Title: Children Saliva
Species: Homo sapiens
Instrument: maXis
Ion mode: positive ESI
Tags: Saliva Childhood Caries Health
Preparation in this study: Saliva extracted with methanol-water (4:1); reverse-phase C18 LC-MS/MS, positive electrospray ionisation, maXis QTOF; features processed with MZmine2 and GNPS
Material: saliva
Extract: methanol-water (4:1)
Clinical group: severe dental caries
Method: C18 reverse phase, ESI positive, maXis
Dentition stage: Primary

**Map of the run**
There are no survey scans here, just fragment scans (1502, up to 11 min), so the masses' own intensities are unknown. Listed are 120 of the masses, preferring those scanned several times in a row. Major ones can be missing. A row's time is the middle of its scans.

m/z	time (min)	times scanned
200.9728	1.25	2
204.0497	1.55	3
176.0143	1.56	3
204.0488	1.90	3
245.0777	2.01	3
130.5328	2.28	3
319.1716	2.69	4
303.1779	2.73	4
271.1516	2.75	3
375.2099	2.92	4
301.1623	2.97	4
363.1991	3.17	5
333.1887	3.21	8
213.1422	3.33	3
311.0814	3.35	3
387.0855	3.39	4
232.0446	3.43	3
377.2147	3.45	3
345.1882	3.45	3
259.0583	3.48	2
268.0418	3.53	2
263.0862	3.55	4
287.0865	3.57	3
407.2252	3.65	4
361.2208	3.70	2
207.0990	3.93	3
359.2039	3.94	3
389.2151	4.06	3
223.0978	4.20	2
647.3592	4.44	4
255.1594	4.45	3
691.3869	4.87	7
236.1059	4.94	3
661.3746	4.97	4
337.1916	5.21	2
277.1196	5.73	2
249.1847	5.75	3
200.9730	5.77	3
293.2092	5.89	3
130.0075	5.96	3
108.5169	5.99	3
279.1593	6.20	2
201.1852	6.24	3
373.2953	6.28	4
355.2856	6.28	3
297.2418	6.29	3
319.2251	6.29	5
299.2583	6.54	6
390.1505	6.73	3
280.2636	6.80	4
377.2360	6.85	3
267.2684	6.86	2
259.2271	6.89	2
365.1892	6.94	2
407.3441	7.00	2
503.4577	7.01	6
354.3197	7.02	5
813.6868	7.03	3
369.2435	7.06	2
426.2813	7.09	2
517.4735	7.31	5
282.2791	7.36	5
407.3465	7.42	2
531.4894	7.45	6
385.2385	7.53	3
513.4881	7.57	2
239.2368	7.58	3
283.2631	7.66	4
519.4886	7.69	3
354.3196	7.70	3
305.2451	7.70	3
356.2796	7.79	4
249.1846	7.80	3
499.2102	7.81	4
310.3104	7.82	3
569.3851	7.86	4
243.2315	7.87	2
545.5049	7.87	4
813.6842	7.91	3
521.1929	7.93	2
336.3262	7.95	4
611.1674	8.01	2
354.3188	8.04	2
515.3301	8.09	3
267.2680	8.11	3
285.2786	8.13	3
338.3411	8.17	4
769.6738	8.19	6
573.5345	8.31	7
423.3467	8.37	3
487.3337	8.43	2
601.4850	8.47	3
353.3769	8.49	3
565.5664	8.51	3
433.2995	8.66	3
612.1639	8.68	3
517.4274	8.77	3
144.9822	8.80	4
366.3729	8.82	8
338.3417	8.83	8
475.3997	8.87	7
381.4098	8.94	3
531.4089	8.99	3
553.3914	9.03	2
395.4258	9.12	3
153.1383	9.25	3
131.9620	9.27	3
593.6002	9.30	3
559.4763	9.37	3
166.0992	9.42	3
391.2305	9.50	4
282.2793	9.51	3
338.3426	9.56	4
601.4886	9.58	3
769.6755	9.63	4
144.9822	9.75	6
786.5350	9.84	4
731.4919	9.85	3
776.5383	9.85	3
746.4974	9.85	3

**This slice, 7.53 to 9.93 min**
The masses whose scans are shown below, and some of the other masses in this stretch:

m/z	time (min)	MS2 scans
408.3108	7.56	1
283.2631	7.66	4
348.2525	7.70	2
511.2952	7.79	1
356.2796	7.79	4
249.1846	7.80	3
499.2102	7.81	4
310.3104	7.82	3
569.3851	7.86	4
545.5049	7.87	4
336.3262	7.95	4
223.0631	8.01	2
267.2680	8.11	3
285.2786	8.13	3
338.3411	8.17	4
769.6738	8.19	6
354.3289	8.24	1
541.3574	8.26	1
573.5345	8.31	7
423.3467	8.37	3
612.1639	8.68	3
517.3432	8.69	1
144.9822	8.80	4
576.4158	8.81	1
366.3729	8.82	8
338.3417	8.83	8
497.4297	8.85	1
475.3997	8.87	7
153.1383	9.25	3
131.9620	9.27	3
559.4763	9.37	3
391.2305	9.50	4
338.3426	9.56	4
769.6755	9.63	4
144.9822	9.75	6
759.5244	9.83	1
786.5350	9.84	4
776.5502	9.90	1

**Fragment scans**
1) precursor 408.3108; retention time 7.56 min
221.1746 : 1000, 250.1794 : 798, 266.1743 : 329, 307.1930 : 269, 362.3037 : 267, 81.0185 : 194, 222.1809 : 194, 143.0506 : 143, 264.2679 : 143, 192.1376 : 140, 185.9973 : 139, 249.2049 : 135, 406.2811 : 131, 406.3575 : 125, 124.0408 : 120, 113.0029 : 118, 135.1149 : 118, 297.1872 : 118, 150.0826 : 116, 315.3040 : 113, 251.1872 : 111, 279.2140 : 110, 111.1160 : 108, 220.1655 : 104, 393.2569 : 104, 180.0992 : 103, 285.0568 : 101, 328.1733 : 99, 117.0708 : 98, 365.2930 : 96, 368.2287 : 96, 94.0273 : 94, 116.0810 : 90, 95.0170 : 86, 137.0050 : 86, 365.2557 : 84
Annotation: Ion formula C24H42NO4+; adduct and structure open.
Assigned peaks:
  362.3037 C23H40NO2+ loss of CH2O2
  315.3040 C23H39+ loss of CH3NO4
  266.1743 C15H24NO3+ loss of C9H18O
  264.2679 C18H34N+ loss of C6H8O4
  251.1872 C15H25NO2+•
  250.1794 C15H24NO2+ loss of C9H18O2
  249.2049 C13H29O4+ loss of C11H13N
  221.1746 C11H25O4+ loss of C13H17N
  192.1376 C12H18NO+
  117.0708 C9H9+
  111.1160 C8H15+

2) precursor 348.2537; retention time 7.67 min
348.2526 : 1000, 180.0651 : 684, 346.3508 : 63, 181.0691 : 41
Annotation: Ion formula C21H34NO3+; adduct and structure open.
Assigned peaks:
  348.2526 precursor
  180.0651 C9H10NO3+ loss of C12H24

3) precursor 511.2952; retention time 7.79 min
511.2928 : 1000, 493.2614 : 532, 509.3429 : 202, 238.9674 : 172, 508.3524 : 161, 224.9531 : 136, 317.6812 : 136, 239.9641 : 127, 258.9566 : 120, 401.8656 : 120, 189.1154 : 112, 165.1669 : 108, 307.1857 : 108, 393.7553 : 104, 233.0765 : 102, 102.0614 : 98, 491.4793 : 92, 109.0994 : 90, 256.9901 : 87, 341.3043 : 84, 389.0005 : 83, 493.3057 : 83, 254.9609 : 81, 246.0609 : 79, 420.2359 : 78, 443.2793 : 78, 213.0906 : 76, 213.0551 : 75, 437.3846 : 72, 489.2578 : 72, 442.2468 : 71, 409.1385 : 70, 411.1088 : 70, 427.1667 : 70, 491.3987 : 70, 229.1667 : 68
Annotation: Best ion formula, uncertain: C29H45NaO4P+. This ion alone may not settle the call. Much of the strong signal is not assigned to this ion.

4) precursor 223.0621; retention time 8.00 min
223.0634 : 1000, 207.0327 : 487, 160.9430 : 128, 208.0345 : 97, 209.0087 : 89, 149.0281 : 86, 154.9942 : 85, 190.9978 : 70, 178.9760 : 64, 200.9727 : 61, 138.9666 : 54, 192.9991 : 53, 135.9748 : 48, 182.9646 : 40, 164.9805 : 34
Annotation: Reads as siloxane background ion. A better scan would help confirm this.

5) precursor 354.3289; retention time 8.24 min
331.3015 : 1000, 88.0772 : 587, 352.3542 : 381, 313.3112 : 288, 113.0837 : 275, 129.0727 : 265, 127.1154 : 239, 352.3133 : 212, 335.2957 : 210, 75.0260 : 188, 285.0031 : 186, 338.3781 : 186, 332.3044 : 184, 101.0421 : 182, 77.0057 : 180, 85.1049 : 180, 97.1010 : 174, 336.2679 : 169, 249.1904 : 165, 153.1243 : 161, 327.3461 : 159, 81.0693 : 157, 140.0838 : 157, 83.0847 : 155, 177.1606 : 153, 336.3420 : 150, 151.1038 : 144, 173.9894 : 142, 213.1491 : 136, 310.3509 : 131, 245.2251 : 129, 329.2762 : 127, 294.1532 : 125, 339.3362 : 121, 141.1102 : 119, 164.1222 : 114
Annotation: By mass alone: 97.1010 C7H13+, 83.0847 C6H11+, 81.0693 C6H9+.

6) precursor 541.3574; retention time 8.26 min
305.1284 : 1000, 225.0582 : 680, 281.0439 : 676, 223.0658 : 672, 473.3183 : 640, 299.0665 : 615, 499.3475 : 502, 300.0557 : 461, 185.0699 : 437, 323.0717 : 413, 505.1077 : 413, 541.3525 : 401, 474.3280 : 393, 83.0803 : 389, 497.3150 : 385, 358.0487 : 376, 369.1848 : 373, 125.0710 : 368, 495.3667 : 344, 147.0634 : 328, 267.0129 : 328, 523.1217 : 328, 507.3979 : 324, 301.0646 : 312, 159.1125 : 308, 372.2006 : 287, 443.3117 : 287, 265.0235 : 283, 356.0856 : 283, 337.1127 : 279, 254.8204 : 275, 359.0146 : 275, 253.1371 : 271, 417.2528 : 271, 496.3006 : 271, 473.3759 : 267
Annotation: Neutral losses: C2H2O to 499.3475, C2H7N to 496.3006.

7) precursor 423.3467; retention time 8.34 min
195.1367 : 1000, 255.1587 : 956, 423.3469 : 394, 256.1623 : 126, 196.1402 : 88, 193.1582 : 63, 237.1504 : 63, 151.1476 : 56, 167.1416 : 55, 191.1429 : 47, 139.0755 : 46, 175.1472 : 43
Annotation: Best ion formula, uncertain: C26H47O4+.
Assigned peaks:
  423.3469 precursor
  255.1587 C14H23O4+ loss of C12H24
  195.1367 C12H19O2+
  193.1582 C13H21O+
  191.1429 C13H19O+
  175.1472 C13H19+
  151.1476 C11H19+
  139.0755 C8H11O2+

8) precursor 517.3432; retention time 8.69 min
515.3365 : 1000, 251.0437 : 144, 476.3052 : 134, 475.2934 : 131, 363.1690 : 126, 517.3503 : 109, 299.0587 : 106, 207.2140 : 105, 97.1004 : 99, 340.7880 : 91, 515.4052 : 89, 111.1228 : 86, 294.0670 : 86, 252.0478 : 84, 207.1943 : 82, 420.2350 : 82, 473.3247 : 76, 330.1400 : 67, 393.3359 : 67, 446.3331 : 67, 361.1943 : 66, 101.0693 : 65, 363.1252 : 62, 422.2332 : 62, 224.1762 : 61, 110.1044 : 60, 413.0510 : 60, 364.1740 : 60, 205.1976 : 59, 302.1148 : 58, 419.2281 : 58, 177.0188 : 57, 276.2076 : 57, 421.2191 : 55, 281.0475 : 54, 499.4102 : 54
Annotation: Neutral losses: C3H6 to 475.2934. By mass alone: 97.1004 C7H13+.

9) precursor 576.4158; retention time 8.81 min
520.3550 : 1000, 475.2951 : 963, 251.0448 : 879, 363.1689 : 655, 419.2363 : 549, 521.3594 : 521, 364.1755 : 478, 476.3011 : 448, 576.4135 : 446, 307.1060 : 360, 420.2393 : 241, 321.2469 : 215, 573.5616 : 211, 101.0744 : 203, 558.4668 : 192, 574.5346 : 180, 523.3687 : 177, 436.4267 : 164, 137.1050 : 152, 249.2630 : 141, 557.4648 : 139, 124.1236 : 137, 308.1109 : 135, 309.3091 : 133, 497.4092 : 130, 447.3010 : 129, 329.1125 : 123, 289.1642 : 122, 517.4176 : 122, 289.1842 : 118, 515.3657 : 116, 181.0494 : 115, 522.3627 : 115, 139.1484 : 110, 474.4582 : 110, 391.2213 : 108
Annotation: Neutral losses: C4H8 to 520.3550. By mass alone: 139.1484 C10H19+.

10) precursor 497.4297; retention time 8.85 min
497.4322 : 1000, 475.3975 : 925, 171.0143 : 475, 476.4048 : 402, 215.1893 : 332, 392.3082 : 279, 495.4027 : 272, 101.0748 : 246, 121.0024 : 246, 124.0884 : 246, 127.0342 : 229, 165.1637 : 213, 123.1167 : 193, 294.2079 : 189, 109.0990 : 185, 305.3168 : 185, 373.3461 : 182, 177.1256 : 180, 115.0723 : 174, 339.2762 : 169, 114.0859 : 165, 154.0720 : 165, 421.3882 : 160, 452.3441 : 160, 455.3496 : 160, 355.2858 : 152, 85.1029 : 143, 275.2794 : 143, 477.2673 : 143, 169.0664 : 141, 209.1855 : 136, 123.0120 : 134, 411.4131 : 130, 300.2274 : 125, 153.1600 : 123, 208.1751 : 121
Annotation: By mass alone: 165.1637 C12H21+, 123.1167 C9H15+.

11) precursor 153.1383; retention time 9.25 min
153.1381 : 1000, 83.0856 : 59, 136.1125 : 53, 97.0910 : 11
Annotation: Ion formula C9H17N2+; adduct and structure open.
Assigned peaks:
  153.1381 precursor
  136.1125 C9H14N+ loss of NH3
  83.0856 C6H11+ loss of C3H6N2

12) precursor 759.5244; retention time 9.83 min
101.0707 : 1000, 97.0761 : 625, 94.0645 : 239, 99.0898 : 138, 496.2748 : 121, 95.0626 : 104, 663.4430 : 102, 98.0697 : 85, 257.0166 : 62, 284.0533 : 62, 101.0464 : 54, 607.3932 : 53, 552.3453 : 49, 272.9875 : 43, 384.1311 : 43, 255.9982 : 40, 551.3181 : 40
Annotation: By mass alone: 101.0707 C4H9N2O+, 97.0761 C5H9N2+, 94.0645 C6H8N+.

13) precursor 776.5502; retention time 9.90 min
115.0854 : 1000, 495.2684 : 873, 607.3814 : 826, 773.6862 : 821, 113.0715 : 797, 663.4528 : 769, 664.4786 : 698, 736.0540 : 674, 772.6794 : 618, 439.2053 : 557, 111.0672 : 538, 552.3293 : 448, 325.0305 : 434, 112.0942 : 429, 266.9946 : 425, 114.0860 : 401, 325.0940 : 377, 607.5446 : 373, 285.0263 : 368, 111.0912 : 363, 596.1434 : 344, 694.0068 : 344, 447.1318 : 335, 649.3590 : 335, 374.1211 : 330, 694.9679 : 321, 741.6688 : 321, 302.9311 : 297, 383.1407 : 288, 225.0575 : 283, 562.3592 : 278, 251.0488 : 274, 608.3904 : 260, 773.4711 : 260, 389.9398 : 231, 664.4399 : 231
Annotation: By mass alone: 115.0854 C5H11N2O+, 113.0715 C5H9N2O+, 111.0912 C6H11N2+.

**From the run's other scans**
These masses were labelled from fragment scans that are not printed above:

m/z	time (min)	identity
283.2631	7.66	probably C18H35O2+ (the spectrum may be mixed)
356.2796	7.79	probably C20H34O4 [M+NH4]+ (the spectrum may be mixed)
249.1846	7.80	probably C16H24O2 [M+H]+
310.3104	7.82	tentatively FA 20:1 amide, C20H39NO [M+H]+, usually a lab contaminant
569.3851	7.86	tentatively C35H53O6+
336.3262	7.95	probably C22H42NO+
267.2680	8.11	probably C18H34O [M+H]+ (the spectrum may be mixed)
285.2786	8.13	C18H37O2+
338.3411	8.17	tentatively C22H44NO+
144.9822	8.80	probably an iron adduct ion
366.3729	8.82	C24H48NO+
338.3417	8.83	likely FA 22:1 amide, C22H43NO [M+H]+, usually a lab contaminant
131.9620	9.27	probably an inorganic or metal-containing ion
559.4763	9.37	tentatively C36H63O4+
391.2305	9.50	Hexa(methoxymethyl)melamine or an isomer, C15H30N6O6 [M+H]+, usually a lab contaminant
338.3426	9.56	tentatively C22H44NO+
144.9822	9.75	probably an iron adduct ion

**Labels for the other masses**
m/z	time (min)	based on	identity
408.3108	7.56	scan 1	C24H42NO4+
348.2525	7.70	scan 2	C21H34NO3+
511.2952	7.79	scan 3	tentatively C29H45NaO4P+ (the spectrum may be mixed)
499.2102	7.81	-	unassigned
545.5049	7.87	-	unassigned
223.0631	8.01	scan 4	probably a siloxane background ion
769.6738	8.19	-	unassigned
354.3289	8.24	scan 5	unassigned
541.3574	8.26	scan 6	unassigned
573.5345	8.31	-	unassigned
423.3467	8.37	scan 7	tentatively C26H47O4+
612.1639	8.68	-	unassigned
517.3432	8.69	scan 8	unassigned
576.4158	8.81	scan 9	unassigned
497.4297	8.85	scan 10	unassigned
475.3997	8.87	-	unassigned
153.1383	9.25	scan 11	C9H17N2+
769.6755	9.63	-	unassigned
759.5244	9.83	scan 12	unassigned
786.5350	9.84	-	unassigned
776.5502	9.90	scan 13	unassigned